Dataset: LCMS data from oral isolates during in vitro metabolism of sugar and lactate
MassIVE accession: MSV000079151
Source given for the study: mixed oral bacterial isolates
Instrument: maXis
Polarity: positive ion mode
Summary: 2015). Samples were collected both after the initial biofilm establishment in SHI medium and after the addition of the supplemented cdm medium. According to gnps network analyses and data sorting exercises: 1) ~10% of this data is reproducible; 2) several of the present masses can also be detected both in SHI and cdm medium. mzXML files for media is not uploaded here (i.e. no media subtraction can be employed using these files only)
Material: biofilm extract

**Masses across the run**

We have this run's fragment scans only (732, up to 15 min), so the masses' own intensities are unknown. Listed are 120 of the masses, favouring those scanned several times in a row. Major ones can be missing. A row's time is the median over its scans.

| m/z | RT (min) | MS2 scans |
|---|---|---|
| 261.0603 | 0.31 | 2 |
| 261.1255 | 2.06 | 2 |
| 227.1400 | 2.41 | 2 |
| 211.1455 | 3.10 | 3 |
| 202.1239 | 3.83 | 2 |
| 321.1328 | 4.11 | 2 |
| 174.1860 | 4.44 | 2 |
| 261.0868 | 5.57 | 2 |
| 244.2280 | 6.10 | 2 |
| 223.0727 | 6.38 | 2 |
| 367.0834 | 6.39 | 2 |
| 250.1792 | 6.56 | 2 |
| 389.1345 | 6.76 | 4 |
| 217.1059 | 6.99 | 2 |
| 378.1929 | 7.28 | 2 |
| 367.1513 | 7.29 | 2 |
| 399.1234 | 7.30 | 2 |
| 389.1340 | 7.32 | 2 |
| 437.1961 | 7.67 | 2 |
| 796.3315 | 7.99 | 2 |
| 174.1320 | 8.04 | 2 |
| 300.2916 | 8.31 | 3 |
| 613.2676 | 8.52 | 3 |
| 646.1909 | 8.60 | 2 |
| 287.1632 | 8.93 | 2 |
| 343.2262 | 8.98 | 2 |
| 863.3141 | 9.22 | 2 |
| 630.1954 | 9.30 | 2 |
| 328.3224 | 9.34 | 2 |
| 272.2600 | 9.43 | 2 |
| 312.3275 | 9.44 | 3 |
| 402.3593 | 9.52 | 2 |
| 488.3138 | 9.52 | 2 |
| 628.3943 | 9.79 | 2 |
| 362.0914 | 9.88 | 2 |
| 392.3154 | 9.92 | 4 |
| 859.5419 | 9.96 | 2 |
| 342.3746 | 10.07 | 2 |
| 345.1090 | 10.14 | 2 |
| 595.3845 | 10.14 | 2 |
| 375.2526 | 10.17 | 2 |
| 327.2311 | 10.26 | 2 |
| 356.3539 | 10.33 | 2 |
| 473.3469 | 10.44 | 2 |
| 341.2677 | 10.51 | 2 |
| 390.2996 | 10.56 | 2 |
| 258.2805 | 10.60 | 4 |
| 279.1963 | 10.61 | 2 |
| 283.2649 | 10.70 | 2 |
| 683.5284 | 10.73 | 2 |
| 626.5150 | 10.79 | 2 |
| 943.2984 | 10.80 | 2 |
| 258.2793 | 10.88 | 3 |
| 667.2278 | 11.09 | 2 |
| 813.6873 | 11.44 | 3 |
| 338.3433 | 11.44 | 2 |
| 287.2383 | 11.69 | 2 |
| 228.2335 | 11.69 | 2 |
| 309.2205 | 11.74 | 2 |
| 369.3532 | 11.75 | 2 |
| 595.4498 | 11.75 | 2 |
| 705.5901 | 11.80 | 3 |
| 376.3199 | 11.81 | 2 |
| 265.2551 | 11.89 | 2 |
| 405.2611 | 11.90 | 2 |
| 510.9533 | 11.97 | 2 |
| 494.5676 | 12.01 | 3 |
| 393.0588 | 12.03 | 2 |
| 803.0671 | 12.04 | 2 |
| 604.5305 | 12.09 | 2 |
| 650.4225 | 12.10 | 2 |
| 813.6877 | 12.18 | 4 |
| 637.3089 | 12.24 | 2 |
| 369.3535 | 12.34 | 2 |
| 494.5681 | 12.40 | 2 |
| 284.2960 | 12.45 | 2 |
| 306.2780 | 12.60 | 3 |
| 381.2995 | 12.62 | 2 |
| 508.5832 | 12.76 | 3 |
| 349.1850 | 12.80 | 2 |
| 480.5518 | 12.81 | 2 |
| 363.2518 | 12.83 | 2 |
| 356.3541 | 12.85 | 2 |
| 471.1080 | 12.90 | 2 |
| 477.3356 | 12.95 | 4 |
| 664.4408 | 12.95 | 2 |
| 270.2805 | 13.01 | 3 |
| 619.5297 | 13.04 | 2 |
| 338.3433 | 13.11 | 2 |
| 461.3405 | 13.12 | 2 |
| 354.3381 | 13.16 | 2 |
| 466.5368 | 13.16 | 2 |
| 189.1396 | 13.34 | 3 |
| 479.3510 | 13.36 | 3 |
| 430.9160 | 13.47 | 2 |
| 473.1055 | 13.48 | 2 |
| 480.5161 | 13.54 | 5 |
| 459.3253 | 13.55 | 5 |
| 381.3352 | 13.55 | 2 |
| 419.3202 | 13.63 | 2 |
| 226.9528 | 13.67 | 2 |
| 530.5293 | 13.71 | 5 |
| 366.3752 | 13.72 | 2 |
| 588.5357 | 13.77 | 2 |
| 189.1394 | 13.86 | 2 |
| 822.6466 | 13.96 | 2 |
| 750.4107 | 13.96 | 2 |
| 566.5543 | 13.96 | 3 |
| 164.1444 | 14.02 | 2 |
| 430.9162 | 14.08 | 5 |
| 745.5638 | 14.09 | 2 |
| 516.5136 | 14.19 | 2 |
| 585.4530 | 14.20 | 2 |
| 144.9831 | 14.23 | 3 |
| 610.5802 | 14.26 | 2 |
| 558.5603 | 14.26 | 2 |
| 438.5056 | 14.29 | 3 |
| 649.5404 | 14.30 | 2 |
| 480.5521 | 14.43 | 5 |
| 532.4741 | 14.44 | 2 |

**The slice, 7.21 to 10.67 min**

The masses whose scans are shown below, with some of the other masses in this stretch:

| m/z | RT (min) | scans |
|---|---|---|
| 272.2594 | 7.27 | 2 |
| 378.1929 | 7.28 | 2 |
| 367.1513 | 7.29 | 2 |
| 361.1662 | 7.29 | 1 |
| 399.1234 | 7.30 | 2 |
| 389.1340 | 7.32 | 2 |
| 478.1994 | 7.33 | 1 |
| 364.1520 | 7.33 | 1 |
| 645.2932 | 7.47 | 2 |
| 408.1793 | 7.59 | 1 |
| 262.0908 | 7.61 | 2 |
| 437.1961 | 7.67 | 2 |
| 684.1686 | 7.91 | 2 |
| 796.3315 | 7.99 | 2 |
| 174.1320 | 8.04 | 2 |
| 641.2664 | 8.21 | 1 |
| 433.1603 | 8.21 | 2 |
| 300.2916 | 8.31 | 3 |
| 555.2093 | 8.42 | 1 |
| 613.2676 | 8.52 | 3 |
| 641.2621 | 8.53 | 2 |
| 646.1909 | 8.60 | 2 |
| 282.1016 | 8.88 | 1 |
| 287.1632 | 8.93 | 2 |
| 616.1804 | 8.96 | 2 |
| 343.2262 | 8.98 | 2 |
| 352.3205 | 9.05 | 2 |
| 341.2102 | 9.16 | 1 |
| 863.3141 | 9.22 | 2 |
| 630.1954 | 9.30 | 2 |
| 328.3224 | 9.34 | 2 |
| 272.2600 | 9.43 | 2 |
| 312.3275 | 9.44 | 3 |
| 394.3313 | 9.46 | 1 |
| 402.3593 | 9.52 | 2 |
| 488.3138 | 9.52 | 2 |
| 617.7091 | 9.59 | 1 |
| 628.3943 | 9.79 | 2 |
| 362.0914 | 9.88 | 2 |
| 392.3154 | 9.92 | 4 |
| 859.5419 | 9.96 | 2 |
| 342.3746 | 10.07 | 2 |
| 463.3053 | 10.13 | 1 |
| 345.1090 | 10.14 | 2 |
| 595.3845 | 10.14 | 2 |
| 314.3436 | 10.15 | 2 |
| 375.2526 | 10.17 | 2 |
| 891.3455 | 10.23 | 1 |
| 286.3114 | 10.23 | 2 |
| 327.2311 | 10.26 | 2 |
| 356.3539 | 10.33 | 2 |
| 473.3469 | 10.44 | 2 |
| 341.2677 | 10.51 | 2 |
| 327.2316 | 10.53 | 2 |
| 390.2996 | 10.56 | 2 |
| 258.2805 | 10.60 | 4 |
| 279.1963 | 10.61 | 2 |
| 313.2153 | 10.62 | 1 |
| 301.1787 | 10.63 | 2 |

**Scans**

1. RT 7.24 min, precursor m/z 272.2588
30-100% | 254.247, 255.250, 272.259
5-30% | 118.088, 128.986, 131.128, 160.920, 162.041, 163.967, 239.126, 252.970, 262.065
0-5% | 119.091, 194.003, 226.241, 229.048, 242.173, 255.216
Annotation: Ion C16H34NO2+, likely [M+H]+ of C16H33NO2; structure open.
Peak assignments: 118.088 C5H12NO2+; 254.247 C16H32NO+; 272.259 C16H34NO2+ (precursor)

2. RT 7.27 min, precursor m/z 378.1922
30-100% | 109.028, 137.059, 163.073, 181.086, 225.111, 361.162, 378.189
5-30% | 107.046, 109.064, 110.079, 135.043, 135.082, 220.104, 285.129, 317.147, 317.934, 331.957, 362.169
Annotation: Ion formula probably C20H28NO6+.
Possible structures for C20H24O6 [M+NH4]+ (probability): Dibenzo-18-crown-6, c1ccc2c(c1)OCCOCCOc1ccccc1OCCOCCO2, p=0.23; something else, p=0.77
Peak assignments: 109.028 C6H5O2+; 109.064 C7H9O+; 135.043 C8H7O2+; 137.059 C8H9O2+; 163.073 C10H11O2+; 181.086 C10H13O3+; 225.111 C12H17O4+; 285.129 C14H21O6+; 361.162 C20H25O6+; 378.189 C20H28NO6+ (precursor)

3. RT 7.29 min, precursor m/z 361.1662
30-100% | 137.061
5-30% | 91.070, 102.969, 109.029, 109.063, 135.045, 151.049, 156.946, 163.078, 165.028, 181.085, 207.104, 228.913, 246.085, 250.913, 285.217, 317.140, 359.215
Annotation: Composition C20H25O6+; not identified further. Much of the strong signal is not assigned to this ion.

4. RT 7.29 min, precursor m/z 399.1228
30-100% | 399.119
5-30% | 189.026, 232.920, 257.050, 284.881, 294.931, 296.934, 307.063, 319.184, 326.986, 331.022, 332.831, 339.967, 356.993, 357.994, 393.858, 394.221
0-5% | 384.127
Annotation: Ion formula probably C20H24KO6+. This ion alone may not settle the call.

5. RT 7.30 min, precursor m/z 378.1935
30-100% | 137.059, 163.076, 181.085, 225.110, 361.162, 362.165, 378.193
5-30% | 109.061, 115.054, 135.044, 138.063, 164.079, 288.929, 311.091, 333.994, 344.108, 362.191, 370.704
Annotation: Ion formula probably C20H28NO6+.
Possible structures for C20H24O6 [M+NH4]+ (probability): Dibenzo-18-crown-6, c1ccc2c(c1)OCCOCCOc1ccccc1OCCOCCO2, p=0.21; something else, p=0.79
Peak assignments: 115.054 C9H7+; 135.044 C8H7O2+; 137.059 C8H9O2+; 163.076 C10H11O2+; 181.085 C10H13O3+; 225.110 C12H17O4+; 361.162 C20H25O6+; 378.193 C20H28NO6+ (precursor)

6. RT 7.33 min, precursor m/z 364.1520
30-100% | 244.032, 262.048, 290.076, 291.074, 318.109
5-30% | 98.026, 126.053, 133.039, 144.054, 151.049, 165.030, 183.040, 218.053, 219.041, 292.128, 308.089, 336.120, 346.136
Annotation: Losses from the precursor: H2O to 346.136, C2H4 to 336.120, C2H6O to 318.109, C4H8 to 308.089. Formula: undetermined. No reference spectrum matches.

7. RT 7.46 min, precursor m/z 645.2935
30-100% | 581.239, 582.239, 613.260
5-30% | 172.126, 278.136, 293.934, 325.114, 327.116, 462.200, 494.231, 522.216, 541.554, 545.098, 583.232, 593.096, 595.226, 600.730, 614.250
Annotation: Losses from the precursor: CH5N to 614.250, CH4O to 613.260. Formula: undetermined. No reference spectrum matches.

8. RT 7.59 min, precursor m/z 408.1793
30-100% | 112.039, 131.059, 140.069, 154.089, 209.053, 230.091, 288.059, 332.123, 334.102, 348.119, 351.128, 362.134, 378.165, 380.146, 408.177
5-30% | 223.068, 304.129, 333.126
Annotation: Losses from the precursor: C2H4 to 380.146, CH2O to 378.165, C2H6O to 362.134. Formula: undetermined. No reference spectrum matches.

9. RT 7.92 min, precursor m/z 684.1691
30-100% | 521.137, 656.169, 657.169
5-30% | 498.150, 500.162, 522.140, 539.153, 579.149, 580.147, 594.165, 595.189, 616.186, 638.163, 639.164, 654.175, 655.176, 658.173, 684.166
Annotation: Losses from the precursor: CO to 656.169, CH2O2 to 638.163. Formula: undetermined. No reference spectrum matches.

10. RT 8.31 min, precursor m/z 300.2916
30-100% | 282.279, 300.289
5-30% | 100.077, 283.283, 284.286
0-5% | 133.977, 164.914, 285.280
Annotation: Ion C18H38NO2+, likely [M+H]+ of C18H37NO2; structure open.
Peak assignments: 282.279 C18H36NO+; 300.289 C18H38NO2+ (precursor)

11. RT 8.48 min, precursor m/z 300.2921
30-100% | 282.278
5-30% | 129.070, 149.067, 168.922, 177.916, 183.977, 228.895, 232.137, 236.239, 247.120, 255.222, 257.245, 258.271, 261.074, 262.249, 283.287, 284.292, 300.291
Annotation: Ion formula probably C18H38NO2+.

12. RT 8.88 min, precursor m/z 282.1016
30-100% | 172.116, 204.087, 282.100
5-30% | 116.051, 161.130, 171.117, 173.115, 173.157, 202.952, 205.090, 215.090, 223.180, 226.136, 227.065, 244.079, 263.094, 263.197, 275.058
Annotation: Tentative formulas, best first: C10H20NO6S+ 0.14. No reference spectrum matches.

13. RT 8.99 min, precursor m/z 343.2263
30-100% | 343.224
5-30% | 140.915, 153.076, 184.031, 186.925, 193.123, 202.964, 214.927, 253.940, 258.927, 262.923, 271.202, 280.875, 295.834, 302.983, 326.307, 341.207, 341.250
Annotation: Ion formula probably C20H32NaO3+. This ion alone may not settle the call.

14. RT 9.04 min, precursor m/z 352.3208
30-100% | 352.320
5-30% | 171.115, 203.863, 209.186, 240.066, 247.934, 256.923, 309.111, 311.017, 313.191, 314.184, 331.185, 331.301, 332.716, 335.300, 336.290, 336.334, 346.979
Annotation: Ion formula probably C20H43NNaO2+. This ion alone may not settle the call.

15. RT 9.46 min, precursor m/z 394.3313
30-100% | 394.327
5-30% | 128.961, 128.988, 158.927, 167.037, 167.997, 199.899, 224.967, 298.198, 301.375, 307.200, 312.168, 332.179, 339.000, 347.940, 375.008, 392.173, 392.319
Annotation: Ion formula probably C22H45NNaO3+. This ion alone may not settle the call. Much of the strong signal is not assigned to this ion.

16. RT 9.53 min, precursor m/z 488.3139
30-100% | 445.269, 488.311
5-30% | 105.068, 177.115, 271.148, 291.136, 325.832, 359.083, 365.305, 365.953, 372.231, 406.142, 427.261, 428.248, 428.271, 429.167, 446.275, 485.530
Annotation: Composition C23H48NNaO6P+; not identified further. A better scan would help confirm this.

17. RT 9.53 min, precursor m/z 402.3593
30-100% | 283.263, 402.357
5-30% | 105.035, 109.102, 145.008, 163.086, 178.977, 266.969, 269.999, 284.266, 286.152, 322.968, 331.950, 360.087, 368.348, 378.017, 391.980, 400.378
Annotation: Ion formula probably C23H48NO4+.
Peak assignments: 105.035 C7H5O+; 109.102 C8H13+; 283.263 C18H35O2+; 402.357 C23H48NO4+ (precursor)

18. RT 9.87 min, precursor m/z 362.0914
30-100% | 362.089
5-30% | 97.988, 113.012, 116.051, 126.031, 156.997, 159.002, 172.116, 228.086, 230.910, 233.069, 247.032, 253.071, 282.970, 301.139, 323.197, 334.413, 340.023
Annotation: Tentative formulas, best first: C14H20NO8S+ 0.21. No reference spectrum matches.

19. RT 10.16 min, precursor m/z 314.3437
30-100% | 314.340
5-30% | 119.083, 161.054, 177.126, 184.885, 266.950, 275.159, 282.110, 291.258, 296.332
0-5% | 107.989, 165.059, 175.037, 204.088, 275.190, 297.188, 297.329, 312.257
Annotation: Ion formula probably C20H44NO+. A better scan would help confirm this.

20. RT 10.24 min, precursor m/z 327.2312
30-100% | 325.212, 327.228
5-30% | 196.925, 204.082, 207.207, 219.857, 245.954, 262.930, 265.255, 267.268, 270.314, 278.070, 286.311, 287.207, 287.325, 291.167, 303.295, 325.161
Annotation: Ion formula probably C20H32NaO2+. This ion alone may not settle the call.

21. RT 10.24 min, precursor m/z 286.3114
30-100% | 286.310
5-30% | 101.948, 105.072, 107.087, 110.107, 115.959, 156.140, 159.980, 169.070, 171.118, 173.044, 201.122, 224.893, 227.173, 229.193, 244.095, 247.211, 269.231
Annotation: Ion formula probably C18H40NO+. A better scan would help confirm this.

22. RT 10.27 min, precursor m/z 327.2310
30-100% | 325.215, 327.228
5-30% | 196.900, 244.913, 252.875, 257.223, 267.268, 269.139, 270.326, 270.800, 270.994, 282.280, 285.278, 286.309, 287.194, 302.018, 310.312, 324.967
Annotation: Ion formula probably C20H32NaO2+. This ion alone may not settle the call.

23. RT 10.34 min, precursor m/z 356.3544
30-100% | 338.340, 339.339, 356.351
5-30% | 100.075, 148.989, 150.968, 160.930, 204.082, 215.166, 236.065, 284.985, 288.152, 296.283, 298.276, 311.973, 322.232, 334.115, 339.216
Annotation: Composition C22H46NO2+; not identified further.

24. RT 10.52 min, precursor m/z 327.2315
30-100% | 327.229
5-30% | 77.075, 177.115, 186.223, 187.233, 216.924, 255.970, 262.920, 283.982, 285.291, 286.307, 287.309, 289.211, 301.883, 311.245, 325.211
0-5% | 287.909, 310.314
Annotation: Ion formula probably C20H32NaO2+. This ion alone may not settle the call.

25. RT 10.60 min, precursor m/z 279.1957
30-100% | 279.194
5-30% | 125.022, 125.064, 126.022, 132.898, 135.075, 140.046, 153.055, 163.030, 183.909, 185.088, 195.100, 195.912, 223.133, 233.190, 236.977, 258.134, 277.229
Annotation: Ion formula probably C17H27O3+.

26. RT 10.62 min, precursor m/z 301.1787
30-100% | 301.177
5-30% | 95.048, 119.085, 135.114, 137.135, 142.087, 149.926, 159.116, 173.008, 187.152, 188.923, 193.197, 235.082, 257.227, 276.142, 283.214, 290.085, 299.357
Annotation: Ion formula probably C17H26NaO3+. This ion alone may not settle the call.

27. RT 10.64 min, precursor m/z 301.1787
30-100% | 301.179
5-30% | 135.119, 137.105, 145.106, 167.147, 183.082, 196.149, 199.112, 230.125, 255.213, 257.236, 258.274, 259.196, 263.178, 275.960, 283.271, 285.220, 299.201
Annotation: Ion formula probably C17H26NaO3+. This ion alone may not settle the call. Much of the strong signal is not assigned to this ion.

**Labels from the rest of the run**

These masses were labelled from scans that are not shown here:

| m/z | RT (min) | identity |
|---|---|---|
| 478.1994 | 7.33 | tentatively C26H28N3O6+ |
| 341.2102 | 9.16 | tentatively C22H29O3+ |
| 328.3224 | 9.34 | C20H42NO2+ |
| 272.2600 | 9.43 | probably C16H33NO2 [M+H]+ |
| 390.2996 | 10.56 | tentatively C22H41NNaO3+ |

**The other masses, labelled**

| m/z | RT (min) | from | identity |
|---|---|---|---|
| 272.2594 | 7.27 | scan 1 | probably C16H33NO2 [M+H]+ |
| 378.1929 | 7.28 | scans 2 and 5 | tentatively C20H28NO6+ |
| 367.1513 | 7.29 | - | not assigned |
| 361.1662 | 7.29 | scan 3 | probably C20H25O6+ (the spectrum may be mixed) |
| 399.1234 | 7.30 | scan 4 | tentatively C20H24KO6+ |
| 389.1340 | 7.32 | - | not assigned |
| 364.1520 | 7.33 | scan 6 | not assigned |
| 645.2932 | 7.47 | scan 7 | not assigned |
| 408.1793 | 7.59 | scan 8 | not assigned |
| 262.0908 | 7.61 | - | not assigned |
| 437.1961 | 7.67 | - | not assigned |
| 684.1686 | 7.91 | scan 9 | not assigned |
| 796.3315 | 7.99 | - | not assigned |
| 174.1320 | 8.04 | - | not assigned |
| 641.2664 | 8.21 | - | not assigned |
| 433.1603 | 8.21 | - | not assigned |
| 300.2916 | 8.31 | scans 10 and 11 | probably C18H37NO2 [M+H]+ |
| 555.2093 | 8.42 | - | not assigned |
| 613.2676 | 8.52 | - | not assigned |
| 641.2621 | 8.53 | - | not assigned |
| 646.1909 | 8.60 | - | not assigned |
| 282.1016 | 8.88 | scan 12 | not assigned |
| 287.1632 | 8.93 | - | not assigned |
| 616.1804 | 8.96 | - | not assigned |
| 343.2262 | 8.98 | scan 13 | tentatively C20H32NaO3+ |
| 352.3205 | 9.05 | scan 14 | tentatively C20H43NNaO2+ |
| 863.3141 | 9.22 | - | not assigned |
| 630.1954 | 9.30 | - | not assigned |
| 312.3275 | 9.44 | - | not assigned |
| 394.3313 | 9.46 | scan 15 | tentatively C22H45NNaO3+ (the spectrum may be mixed) |
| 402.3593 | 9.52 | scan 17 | tentatively C23H48NO4+ |
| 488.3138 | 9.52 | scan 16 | probably C23H48NNaO6P+ |
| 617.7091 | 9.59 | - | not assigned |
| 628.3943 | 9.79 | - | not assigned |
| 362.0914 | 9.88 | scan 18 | not assigned |
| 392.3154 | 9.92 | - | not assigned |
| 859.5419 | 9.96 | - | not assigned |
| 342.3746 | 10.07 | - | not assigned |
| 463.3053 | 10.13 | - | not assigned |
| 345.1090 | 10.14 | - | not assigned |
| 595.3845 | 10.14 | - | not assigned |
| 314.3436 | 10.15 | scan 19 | tentatively C20H44NO+ |
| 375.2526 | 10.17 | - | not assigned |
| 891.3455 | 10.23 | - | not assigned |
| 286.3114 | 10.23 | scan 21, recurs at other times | tentatively C18H40NO+ (perhaps background, or a peak's tail) |
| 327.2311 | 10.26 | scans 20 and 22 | tentatively C20H32NaO2+ |
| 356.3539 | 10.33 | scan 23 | probably C22H46NO2+ |
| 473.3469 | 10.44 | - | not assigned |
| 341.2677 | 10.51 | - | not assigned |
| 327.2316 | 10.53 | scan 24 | tentatively C20H32NaO2+ |
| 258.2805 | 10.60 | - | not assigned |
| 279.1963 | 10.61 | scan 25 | tentatively C17H27O3+ |
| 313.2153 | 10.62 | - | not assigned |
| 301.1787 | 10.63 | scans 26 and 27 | tentatively C17H26NaO3+ |